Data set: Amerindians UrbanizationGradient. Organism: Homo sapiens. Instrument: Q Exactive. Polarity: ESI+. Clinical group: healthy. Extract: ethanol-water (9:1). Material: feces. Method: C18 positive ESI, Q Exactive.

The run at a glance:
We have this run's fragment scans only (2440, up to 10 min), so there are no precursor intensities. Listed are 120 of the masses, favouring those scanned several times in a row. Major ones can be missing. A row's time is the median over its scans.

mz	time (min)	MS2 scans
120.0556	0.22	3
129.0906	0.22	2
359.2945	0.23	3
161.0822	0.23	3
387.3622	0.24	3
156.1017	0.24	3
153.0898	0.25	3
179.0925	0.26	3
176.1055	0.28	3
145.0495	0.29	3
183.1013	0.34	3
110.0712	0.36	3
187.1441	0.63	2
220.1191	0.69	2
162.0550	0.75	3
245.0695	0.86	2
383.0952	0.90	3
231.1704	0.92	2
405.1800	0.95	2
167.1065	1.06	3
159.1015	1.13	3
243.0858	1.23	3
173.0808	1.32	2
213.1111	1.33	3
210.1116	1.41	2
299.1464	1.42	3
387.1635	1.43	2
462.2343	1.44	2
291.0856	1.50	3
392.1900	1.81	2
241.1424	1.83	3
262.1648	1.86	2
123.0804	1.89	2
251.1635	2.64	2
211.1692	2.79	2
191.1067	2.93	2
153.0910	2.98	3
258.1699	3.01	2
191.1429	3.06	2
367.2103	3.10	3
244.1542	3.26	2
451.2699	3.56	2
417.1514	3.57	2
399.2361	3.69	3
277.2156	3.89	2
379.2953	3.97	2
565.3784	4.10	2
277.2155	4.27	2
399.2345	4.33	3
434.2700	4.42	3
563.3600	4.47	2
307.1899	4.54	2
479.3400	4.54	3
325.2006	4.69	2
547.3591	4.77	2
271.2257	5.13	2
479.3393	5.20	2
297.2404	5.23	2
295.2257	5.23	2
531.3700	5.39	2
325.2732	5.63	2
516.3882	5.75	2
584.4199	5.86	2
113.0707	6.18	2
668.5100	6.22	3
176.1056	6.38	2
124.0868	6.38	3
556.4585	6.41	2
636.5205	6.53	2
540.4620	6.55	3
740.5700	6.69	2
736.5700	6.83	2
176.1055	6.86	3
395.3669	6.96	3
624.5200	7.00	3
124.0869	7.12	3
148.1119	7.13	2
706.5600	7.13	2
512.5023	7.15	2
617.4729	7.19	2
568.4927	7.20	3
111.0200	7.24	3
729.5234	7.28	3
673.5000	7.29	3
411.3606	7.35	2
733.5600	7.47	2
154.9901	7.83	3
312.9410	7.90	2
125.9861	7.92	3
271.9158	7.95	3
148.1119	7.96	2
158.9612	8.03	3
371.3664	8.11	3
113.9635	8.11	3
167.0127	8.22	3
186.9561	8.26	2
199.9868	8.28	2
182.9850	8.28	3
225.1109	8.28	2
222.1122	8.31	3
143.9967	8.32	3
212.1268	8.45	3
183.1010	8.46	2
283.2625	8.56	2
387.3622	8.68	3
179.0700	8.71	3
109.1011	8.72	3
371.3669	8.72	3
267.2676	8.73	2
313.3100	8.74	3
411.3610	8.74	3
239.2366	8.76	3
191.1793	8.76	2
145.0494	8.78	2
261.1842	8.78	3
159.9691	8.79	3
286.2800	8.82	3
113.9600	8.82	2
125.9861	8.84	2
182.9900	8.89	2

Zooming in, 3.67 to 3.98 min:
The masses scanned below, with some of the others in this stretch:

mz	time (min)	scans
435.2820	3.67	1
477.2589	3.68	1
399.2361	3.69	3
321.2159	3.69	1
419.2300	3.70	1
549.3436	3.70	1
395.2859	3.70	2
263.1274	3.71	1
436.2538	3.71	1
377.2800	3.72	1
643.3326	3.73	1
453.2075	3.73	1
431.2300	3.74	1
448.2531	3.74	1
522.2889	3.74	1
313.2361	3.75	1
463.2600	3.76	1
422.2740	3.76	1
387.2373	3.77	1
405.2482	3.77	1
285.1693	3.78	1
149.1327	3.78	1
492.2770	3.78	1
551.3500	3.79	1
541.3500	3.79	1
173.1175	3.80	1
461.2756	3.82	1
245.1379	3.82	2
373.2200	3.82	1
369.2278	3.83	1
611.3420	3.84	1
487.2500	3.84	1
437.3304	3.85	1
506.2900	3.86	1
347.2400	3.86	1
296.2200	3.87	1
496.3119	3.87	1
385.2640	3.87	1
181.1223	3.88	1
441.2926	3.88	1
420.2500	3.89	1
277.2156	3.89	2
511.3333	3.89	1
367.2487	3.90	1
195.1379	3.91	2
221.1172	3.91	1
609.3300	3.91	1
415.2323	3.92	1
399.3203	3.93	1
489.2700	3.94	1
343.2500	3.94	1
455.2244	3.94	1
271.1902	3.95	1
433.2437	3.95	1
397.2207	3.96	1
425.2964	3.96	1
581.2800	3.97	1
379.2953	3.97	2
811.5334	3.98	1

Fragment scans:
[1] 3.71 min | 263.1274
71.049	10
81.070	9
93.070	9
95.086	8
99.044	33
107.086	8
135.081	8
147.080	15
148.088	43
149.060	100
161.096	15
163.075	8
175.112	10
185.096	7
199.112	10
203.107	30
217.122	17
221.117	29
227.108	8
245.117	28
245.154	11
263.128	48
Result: Ion formula C15H19O4+; adduct and structure open.
Peak formulas, by exact mass:
- 71.049 = C4H7O+
- 81.070 = C6H9+
- 93.070 = C7H9+
- 95.086 = C7H11+
- 99.044 = C5H7O2+
- 107.086 = C8H11+
- 135.081 = C9H11O+
- 147.080 = C10H11O+
- 148.088 = C10H12O+•
- 149.060 = C9H9O2+
- 161.096 = C11H13O+
- 163.075 = C10H11O2+
- 175.112 = C12H15O+ (C3H4O3 lost)
- 185.096 = C13H13O+ (C2H6O3 lost)
- 199.112 = C14H15O+ (CH2O2 + H2O lost)
- 203.107 = C13H15O2+ (C2H4O2 lost)
- 217.122 = C14H17O2+ (CH2O2 lost)
- 221.117 = C13H17O3+ (C2H2O lost)
- 227.108 = C15H15O2+ (2 H2O lost)
- 245.117 = C15H17O3+ (H2O lost)
- 263.128 = C15H19O4+ precursor

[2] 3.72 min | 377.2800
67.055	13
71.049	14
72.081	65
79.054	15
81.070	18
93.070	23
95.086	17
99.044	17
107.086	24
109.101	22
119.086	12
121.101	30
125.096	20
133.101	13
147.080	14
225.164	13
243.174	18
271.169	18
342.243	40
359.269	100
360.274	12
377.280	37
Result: Likely formula C22H36N2O3 ([M+H]+, ion C22H37N2O3+).
Peak formulas, by exact mass:
- 67.055 = C5H7+
- 71.049 = C4H7O+
- 72.081 = C4H10N+
- 79.054 = C6H7+
- 81.070 = C6H9+
- 93.070 = C7H9+
- 95.086 = C7H11+
- 99.044 = C5H7O2+
- 107.086 = C8H11+
- 109.101 = C8H13+
- 119.086 = C9H11+
- 147.080 = C10H11O+
- 243.174 = C17H23O+
- 342.243 = C22H32NO2+ (H2O + NH3 lost)
- 359.269 = C22H35N2O2+ (H2O lost)
- 377.280 = C22H37N2O3+ precursor

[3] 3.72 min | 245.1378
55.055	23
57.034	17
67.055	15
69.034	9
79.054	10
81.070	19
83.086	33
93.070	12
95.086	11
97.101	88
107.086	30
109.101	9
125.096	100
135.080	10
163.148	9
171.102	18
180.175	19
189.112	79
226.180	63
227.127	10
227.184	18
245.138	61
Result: Level 3: related to the [M+H]+ ion of Diethyl 2-methyl-3-oxosuccinate, CCOC(=O)C(=O)C(C)C(=O)OCC, with +C3H6 (+42.0470 Da). Formula C12H20O5, [M+H]+. Treat the relationship as a lead only.
Peak formulas, by exact mass:
- 55.055 = C4H7+
- 57.034 = C3H5O+
- 67.055 = C5H7+
- 69.034 = C4H5O+
- 79.054 = C6H7+
- 81.070 = C6H9+
- 83.086 = C6H11+
- 93.070 = C7H9+
- 97.101 = C7H13+
- 107.086 = C8H11+
- 109.101 = C8H13+
- 135.080 = C9H11O+
- 171.102 = C9H15O3+ (C3H6O2 lost)
- 189.112 = C9H17O4+ (C3H4O lost)
- 245.138 = C12H21O5+ precursor

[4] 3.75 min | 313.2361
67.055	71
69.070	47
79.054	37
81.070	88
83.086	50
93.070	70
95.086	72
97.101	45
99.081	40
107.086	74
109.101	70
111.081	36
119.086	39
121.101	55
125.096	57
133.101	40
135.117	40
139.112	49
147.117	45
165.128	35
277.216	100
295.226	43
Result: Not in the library, but it fragments like FA 18:2;O offset by +15.9949 = +O. Ion C18H33O4+, neutral C18H32O4. Suggests an extra oxygen (hydroxylated or oxidized form). The formula is firmer than the structure.
Peak formulas, by exact mass:
- 67.055 = C5H7+
- 69.070 = C5H9+
- 79.054 = C6H7+
- 81.070 = C6H9+
- 83.086 = C6H11+
- 93.070 = C7H9+
- 95.086 = C7H11+
- 97.101 = C7H13+
- 99.081 = C6H11O+
- 107.086 = C8H11+
- 109.101 = C8H13+
- 111.081 = C7H11O+
- 119.086 = C9H11+
- 139.112 = C9H15O+
- 147.117 = C11H15+
- 165.128 = C11H17O+
- 277.216 = C18H29O2+ (2 H2O lost)
- 295.226 = C18H31O3+ (H2O lost)

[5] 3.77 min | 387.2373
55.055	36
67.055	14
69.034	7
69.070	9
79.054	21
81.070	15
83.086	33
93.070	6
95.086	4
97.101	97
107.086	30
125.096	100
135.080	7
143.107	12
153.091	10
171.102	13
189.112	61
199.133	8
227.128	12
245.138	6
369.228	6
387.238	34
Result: Ion formula C20H35O7+; adduct and structure open.
Peak formulas, by exact mass:
- 55.055 = C4H7+
- 67.055 = C5H7+
- 69.034 = C4H5O+
- 69.070 = C5H9+
- 79.054 = C6H7+
- 81.070 = C6H9+
- 83.086 = C6H11+
- 93.070 = C7H9+
- 95.086 = C7H11+
- 97.101 = C7H13+
- 107.086 = C8H11+
- 135.080 = C9H11O+
- 143.107 = C8H15O2+
- 153.091 = C9H13O2+
- 171.102 = C9H15O3+
- 189.112 = C9H17O4+
- 199.133 = C11H19O3+
- 227.128 = C12H19O4+
- 245.138 = C12H21O5+
- 369.228 = C20H33O6+ (H2O lost)
- 387.238 = C20H35O7+ precursor

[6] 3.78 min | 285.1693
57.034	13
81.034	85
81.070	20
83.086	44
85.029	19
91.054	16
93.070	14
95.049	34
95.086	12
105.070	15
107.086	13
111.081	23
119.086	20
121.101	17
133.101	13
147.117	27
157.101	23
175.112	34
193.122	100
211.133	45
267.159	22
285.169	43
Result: Ion formula C15H25O5+; adduct and structure open. Likely class: Fatty Acyls.
Peak formulas, by exact mass:
- 57.034 = C3H5O+
- 81.034 = C5H5O+
- 81.070 = C6H9+
- 83.086 = C6H11+
- 85.029 = C4H5O2+
- 91.054 = C7H7+
- 93.070 = C7H9+
- 95.049 = C6H7O+
- 95.086 = C7H11+
- 105.070 = C8H9+
- 107.086 = C8H11+
- 111.081 = C7H11O+
- 119.086 = C9H11+
- 147.117 = C11H15+
- 157.101 = C12H13+
- 175.112 = C12H15O+
- 193.122 = C12H17O2+ (C3H8O3 lost)
- 211.133 = C12H19O3+ (C3H6O2 lost)
- 267.159 = C15H23O4+ (H2O lost)
- 285.169 = C15H25O5+ precursor

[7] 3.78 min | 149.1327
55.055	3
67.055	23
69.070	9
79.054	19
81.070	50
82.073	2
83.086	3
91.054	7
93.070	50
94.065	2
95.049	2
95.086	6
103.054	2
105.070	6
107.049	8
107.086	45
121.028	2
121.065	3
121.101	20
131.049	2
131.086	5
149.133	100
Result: Ion formula C11H17+; adduct and structure open.
Peak formulas, by exact mass:
- 55.055 = C4H7+ (C7H10 lost)
- 67.055 = C5H7+ (C6H10 lost)
- 69.070 = C5H9+ (C6H8 lost)
- 79.054 = C6H7+ (C5H10 lost)
- 81.070 = C6H9+ (C5H8 lost)
- 83.086 = C6H11+ (C5H6 lost)
- 91.054 = C7H7+ (C4H10 lost)
- 93.070 = C7H9+ (C4H8 lost)
- 95.086 = C7H11+ (C4H6 lost)
- 105.070 = C8H9+ (C3H8 lost)
- 107.086 = C8H11+ (C3H6 lost)
- 149.133 = C11H17+ precursor

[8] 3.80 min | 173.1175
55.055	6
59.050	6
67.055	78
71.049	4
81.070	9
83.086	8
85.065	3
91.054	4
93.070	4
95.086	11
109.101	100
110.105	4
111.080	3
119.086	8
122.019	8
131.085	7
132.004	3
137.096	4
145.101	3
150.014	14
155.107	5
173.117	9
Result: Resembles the [M+H]+ spectrum of FA 9:2 (m/z 155.1067); the precursor differs by +H2O. That gives C9H17O3+. Most simply water added: a hydrated form, or a less dehydrated ion of the same compound, position undetermined. Treat the relationship as a lead only.
Peak formulas, by exact mass:
- 55.055 = C4H7+
- 59.050 = C3H7O+
- 67.055 = C5H7+
- 71.049 = C4H7O+
- 81.070 = C6H9+ (C3H8O3 lost)
- 83.086 = C6H11+ (C3H6O3 lost)
- 85.065 = C5H9O+ (C4H8O2 lost)
- 91.054 = C7H7+
- 93.070 = C7H9+
- 95.086 = C7H11+ (C2H6O3 lost)
- 109.101 = C8H13+ (CH2O2 + H2O lost)
- 111.080 = C7H11O+ (C2H6O2 lost)
- 119.086 = C9H11+ (3 H2O lost)
- 137.096 = C9H13O+ (2 H2O lost)
- 155.107 = C9H15O2+ (H2O lost)
- 173.117 = C9H17O3+ precursor

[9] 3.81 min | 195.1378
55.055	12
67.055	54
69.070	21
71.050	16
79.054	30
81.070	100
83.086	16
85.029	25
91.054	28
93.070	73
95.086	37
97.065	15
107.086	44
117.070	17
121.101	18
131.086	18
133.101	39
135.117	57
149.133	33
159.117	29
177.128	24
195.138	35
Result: Ion formula C12H19O2+; adduct and structure open.
Peak formulas, by exact mass:
- 55.055 = C4H7+
- 67.055 = C5H7+
- 69.070 = C5H9+
- 71.050 = C4H7O+
- 79.054 = C6H7+
- 81.070 = C6H9+
- 83.086 = C6H11+
- 85.029 = C4H5O2+
- 91.054 = C7H7+
- 93.070 = C7H9+
- 95.086 = C7H11+
- 97.065 = C6H9O+ (C6H10O lost)
- 107.086 = C8H11+ (C4H8O2 lost)
- 117.070 = C9H9+
- 131.086 = C10H11+
- 149.133 = C11H17+ (CH2O2 lost)
- 159.117 = C12H15+ (2 H2O lost)
- 177.128 = C12H17O+ (H2O lost)
- 195.138 = C12H19O2+ precursor

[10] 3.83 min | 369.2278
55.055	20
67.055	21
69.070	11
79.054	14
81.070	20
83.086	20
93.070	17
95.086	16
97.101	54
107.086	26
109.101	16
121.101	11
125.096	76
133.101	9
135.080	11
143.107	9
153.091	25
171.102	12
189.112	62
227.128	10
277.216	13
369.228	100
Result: Ion formula C20H33O6+; adduct and structure open. Another ion of the same compound would help confirm this.
Peak formulas, by exact mass:
- 55.055 = C4H7+
- 67.055 = C5H7+
- 69.070 = C5H9+
- 79.054 = C6H7+
- 81.070 = C6H9+
- 83.086 = C6H11+
- 93.070 = C7H9+
- 95.086 = C7H11+
- 97.101 = C7H13+
- 107.086 = C8H11+
- 109.101 = C8H13+
- 135.080 = C9H11O+
- 143.107 = C8H15O2+
- 153.091 = C9H13O2+
- 171.102 = C9H15O3+
- 189.112 = C9H17O4+
- 227.128 = C12H19O4+
- 277.216 = C18H29O2+ (C2H4O4 lost)
- 369.228 = C20H33O6+ precursor

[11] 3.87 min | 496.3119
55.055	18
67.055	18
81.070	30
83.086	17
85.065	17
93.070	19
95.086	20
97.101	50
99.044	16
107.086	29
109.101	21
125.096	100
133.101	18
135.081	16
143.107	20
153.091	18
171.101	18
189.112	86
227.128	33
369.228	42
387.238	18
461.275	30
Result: Likely formula C23H42O10 ([M+NH4]+, ion C23H46NO10+).
Peak formulas, by exact mass:
- 55.055 = C4H7+
- 67.055 = C5H7+
- 81.070 = C6H9+
- 83.086 = C6H11+
- 85.065 = C5H9O+
- 93.070 = C7H9+
- 95.086 = C7H11+
- 97.101 = C7H13+
- 99.044 = C5H7O2+
- 107.086 = C8H11+
- 109.101 = C8H13+
- 135.081 = C9H11O+
- 143.107 = C8H15O2+
- 153.091 = C9H13O2+
- 171.101 = C9H15O3+
- 189.112 = C9H17O4+
- 227.128 = C12H19O4+
- 369.228 = C20H33O6+
- 387.238 = C20H35O7+
- 461.275 = C23H41O9+ (H2O + NH3 lost)

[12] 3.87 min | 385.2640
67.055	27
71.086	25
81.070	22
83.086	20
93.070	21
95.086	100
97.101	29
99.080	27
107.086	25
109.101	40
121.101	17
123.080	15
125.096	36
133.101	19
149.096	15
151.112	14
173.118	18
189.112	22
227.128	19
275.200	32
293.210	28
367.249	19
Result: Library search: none. No confident formula. Fragments with one fitting formula: 173.118 C9H17O3+, 151.112 C10H15O+, 149.096 C10H13O+, 109.101 C8H13+, 107.086 C8H11+, 99.080 C6H11O+, 97.101 C7H13+, 95.086 C7H11+, 93.070 C7H9+, 83.086 C6H11+, 81.070 C6H9+, 71.086 C5H11+, 67.055 C5H7+.

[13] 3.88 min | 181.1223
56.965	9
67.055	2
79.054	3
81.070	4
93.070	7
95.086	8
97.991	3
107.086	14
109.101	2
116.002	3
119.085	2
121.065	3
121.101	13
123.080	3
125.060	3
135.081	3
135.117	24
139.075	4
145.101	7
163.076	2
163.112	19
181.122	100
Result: Level 2: Dihydroactinidiolide | C11H16O2 | [M+H]+ | C1CC(C)(C)C2=CC(=O)OC2(C)C1.
Peak formulas, by exact mass:
- 67.055 = C5H7+
- 79.054 = C6H7+
- 81.070 = C6H9+
- 93.070 = C7H9+ (C4H8O2 lost)
- 95.086 = C7H11+ (C4H6O2 lost)
- 107.086 = C8H11+ (C3H6O2 lost)
- 109.101 = C8H13+ (C3H4O2 lost)
- 119.085 = C9H11+ (C2H6O2 lost)
- 121.065 = C8H9O+ (C3H8O lost)
- 125.060 = C7H9O2+ (C4H8 lost)
- 139.075 = C8H11O2+ (C3H6 lost)
- 145.101 = C11H13+ (2 H2O lost)
- 163.112 = C11H15O+ (H2O lost)
- 181.122 = C11H17O2+ precursor

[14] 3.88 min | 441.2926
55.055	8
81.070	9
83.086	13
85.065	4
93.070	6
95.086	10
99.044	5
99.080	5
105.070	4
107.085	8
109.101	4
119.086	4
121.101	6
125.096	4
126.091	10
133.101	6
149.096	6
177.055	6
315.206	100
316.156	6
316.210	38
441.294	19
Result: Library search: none. No confident formula. Fragments with one fitting formula: 149.096 C10H13O+, 126.091 C7H12NO+, 107.085 C8H11+, 95.086 C7H11+, 93.070 C7H9+, 83.086 C6H11+, 81.070 C6H9+, 55.055 C4H7+.

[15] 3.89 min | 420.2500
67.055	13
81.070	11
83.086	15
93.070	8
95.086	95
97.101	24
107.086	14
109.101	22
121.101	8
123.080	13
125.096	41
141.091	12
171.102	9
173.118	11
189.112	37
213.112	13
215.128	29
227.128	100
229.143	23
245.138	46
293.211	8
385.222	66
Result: Best ion formula, uncertain: C22H39KNO4+. Another ion of the same compound would help confirm this.
Peak formulas, by exact mass:
- 67.055 = C5H7+
- 81.070 = C6H9+
- 83.086 = C6H11+
- 93.070 = C7H9+
- 95.086 = C7H11+
- 97.101 = C7H13+
- 107.086 = C8H11+
- 109.101 = C8H13+
- 141.091 = C8H13O2+
- 171.102 = C9H15O3+
- 173.118 = C9H17O3+
- 189.112 = C9H17O4+
- 213.112 = C11H17O4+
- 215.128 = C11H19O4+
- 227.128 = C12H19O4+
- 229.143 = C12H21O4+
- 293.211 = C18H29O3+

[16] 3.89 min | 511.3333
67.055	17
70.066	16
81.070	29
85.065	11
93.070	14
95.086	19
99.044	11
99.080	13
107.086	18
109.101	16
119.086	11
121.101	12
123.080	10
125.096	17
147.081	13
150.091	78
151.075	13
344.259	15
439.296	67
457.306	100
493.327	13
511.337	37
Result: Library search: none. No confident formula. Fragments with one fitting formula: 150.091 C9H12NO+, 119.086 C9H11+, 109.101 C8H13+, 107.086 C8H11+, 99.080 C6H11O+, 99.044 C5H7O2+, 95.086 C7H11+, 93.070 C7H9+, 85.065 C5H9O+, 81.070 C6H9+, 70.066 C4H8N+, 67.055 C5H7+. Commonly read as 70.066 (proline immonium), though other structures fit.

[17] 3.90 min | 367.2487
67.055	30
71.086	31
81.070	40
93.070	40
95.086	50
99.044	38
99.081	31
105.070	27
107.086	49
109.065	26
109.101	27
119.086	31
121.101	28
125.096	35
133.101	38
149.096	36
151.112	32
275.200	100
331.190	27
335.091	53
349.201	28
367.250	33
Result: Ion formula C21H35O5+; adduct and structure open.
Peak formulas, by exact mass:
- 67.055 = C5H7+
- 71.086 = C5H11+
- 81.070 = C6H9+
- 93.070 = C7H9+
- 95.086 = C7H11+
- 99.044 = C5H7O2+
- 99.081 = C6H11O+
- 105.070 = C8H9+
- 107.086 = C8H11+
- 109.065 = C7H9O+
- 109.101 = C8H13+
- 119.086 = C9H11+
- 149.096 = C10H13O+
- 151.112 = C10H15O+
- 275.200 = C18H27O2+ (C3H8O3 lost)
- 367.250 = C21H35O5+ precursor

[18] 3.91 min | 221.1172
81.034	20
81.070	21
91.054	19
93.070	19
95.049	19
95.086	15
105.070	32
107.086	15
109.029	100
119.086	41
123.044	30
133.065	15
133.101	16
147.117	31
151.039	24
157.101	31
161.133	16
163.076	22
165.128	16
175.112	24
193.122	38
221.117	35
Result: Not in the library, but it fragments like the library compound (C=C(C(=O)O)C1CCC2(C)CCCC(=C)C2C1O) offset by -30.0470 = -C2H6. Formula C13H16O3, [M+H]+. Treat the relationship as a lead only.
Peak formulas, by exact mass:
- 81.034 = C5H5O+
- 81.070 = C6H9+
- 91.054 = C7H7+
- 93.070 = C7H9+
- 95.049 = C6H7O+
- 95.086 = C7H11+
- 105.070 = C8H9+
- 107.086 = C8H11+
- 109.029 = C6H5O2+
- 119.086 = C9H11+
- 123.044 = C7H7O2+ (C6H10O lost)
- 133.065 = C9H9O+ (C4H8O2 lost)
- 147.117 = C11H15+ (C2H2O3 lost)
- 157.101 = C12H13+ (CH2O2 + H2O lost)
- 163.076 = C10H11O2+ (C3H6O lost)
- 221.117 = C13H17O3+ precursor

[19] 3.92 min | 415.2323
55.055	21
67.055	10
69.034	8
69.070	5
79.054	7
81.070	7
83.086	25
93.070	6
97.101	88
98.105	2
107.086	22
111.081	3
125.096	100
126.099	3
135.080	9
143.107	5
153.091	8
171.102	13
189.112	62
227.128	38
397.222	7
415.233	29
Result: Ion formula C21H35O8+; adduct and structure open.
Peak formulas, by exact mass:
- 55.055 = C4H7+
- 67.055 = C5H7+
- 69.034 = C4H5O+
- 69.070 = C5H9+
- 79.054 = C6H7+
- 81.070 = C6H9+
- 83.086 = C6H11+
- 93.070 = C7H9+
- 97.101 = C7H13+
- 107.086 = C8H11+
- 135.080 = C9H11O+
- 143.107 = C8H15O2+
- 153.091 = C9H13O2+
- 171.102 = C9H15O3+
- 189.112 = C9H17O4+
- 227.128 = C12H19O4+
- 397.222 = C21H33O7+ (H2O lost)
- 415.233 = C21H35O8+ precursor

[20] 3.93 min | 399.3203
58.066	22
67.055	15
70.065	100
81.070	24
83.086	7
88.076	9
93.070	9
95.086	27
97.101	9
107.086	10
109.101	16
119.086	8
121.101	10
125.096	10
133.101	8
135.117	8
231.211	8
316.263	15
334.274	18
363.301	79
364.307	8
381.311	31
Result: Likely formula C22H42N2O4 ([M+H]+, ion C22H43N2O4+).
Peak formulas, by exact mass:
- 58.066 = C3H8N+
- 67.055 = C5H7+
- 70.065 = C4H8N+
- 81.070 = C6H9+
- 83.086 = C6H11+
- 88.076 = C4H10NO+
- 93.070 = C7H9+
- 95.086 = C7H11+
- 97.101 = C7H13+
- 107.086 = C8H11+
- 109.101 = C8H13+
- 119.086 = C9H11+
- 316.263 = C21H34NO+
- 334.274 = C21H36NO2+
- 363.301 = C22H39N2O2+ (2 H2O lost)
- 381.311 = C22H41N2O3+ (H2O lost)

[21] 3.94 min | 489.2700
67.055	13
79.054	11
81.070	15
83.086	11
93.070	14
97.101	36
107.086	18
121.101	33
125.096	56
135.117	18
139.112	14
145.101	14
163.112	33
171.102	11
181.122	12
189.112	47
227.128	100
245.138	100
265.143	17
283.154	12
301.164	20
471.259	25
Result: Ion formula C24H41O10+; adduct and structure open.
Peak formulas, by exact mass:
- 67.055 = C5H7+
- 79.054 = C6H7+
- 81.070 = C6H9+
- 83.086 = C6H11+
- 93.070 = C7H9+
- 97.101 = C7H13+
- 107.086 = C8H11+
- 139.112 = C9H15O+
- 145.101 = C11H13+
- 163.112 = C11H15O+
- 171.102 = C9H15O3+
- 181.122 = C11H17O2+
- 189.112 = C9H17O4+
- 227.128 = C12H19O4+
- 245.138 = C12H21O5+
- 265.143 = C15H21O4+
- 283.154 = C15H23O5+
- 301.164 = C15H25O6+
- 471.259 = C24H39O9+ (H2O lost)

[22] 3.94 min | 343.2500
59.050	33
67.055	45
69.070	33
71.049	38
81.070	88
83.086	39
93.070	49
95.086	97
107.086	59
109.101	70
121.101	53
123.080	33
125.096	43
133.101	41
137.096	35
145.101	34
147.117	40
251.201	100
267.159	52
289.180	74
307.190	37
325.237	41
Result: Likely formula C19H34O5 ([M+H]+, ion C19H35O5+).
Peak formulas, by exact mass:
- 59.050 = C3H7O+
- 67.055 = C5H7+
- 69.070 = C5H9+
- 71.049 = C4H7O+
- 81.070 = C6H9+
- 83.086 = C6H11+
- 93.070 = C7H9+
- 95.086 = C7H11+
- 107.086 = C8H11+
- 109.101 = C8H13+
- 137.096 = C9H13O+
- 145.101 = C11H13+
- 147.117 = C11H15+
- 251.201 = C16H27O2+ (C3H8O3 lost)
- 325.237 = C19H33O4+ (H2O lost)

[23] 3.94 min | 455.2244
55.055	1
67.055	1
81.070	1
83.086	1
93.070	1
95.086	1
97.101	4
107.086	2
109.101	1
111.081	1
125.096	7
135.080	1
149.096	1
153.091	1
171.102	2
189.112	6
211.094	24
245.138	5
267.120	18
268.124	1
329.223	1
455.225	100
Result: Best ion formula, uncertain: C21H36NaO9+.
Peak formulas, by exact mass:
- 81.070 = C6H9+
- 83.086 = C6H11+
- 97.101 = C7H13+
- 107.086 = C8H11+
- 171.102 = C9H15O3+
- 189.112 = C9H17O4+
- 211.094 = C9H16NaO4+
- 245.138 = C12H21O5+
- 267.120 = C12H20NaO5+
- 455.225 = C21H36NaO9+ precursor

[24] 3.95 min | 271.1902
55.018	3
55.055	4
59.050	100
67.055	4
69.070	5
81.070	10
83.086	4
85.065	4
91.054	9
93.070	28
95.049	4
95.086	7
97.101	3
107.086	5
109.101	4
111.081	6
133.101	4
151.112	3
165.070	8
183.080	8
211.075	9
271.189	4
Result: Likely formula C15H26O4 ([M+H]+, ion C15H27O4+).
Peak formulas, by exact mass:
- 59.050 = C3H7O+
- 67.055 = C5H7+
- 69.070 = C5H9+
- 81.070 = C6H9+
- 83.086 = C6H11+
- 85.065 = C5H9O+
- 91.054 = C7H7+
- 93.070 = C7H9+
- 95.049 = C6H7O+
- 95.086 = C7H11+
- 107.086 = C8H11+
- 111.081 = C7H11O+
- 271.189 = C15H27O4+ precursor

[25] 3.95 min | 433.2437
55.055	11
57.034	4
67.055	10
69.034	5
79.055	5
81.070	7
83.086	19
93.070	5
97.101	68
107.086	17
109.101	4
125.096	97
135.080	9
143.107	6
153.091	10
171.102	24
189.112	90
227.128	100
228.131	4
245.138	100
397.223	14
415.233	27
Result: Best ion formula, uncertain: C21H37O9+.
Peak formulas, by exact mass:
- 55.055 = C4H7+
- 57.034 = C3H5O+
- 67.055 = C5H7+
- 69.034 = C4H5O+
- 79.055 = C6H7+
- 81.070 = C6H9+
- 83.086 = C6H11+
- 93.070 = C7H9+
- 97.101 = C7H13+
- 107.086 = C8H11+
- 109.101 = C8H13+
- 135.080 = C9H11O+
- 143.107 = C8H15O2+
- 153.091 = C9H13O2+
- 171.102 = C9H15O3+
- 189.112 = C9H17O4+
- 227.128 = C12H19O4+
- 245.138 = C12H21O5+
- 397.223 = C21H33O7+ (2 H2O lost)
- 415.233 = C21H35O8+ (H2O lost)

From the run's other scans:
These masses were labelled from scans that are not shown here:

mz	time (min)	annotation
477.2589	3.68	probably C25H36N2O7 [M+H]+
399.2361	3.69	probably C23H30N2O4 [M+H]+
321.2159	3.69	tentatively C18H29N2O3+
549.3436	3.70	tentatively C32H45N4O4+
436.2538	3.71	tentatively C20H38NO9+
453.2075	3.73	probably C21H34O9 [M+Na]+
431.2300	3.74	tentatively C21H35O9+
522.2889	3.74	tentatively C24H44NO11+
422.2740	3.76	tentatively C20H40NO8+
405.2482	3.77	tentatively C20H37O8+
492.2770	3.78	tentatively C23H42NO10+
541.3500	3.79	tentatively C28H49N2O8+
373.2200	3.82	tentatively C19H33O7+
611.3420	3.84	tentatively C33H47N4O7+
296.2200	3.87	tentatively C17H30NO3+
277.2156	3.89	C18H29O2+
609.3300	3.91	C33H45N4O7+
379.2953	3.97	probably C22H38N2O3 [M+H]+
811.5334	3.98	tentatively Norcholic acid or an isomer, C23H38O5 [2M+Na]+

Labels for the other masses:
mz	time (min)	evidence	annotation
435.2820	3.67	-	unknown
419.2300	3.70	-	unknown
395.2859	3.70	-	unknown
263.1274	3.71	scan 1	C15H19O4+
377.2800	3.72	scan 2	probably C22H36N2O3 [M+H]+
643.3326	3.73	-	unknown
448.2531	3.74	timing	probably [M+NH4]+ of the molecule that gives 453.2075 (C21H34O9)
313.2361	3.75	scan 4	C18H33O4+
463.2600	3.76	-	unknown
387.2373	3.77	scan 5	C20H35O7+
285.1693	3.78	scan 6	C15H25O5+
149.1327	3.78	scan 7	C11H17+
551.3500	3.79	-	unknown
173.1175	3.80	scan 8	C9H17O3+
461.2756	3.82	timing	probably [M+H-H2O]+ of the molecule that gives 496.3119 (C23H42O10)
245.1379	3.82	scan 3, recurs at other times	probably C12H20O5 [M+H]+ (perhaps background, or a peak's tail)
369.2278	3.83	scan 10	probably C20H33O6+
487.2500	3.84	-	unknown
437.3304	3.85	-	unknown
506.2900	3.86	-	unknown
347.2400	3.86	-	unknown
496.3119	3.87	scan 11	probably C23H42O10 [M+NH4]+
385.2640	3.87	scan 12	unknown
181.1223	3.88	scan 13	putatively Dihydroactinidiolide, C11H16O2 [M+H]+
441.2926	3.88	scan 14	unknown
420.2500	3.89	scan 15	tentatively C22H39KNO4+
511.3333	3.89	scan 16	unknown
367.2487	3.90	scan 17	C21H35O5+
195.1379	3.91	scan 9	C12H19O2+
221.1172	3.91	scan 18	probably C13H16O3 [M+H]+
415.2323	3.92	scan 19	C21H35O8+
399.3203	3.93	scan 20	probably C22H42N2O4 [M+H]+
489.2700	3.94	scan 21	C24H41O10+
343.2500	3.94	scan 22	probably C19H34O5 [M+H]+
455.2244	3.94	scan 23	tentatively C21H36NaO9+
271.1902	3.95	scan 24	probably C15H26O4 [M+H]+
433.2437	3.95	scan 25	tentatively C21H37O9+
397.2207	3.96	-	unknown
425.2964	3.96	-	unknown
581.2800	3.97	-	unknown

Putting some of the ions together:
- At 3.73 min, 2 masses probably come from one molecule, C21H34O9: 453.2075 [M+Na]+ and 448.2531 [M+NH4]+.
- At 3.87 min, 2 masses probably come from one molecule, C23H42O10: 496.3119 [M+NH4]+ and 461.2756 [M+H-H2O]+.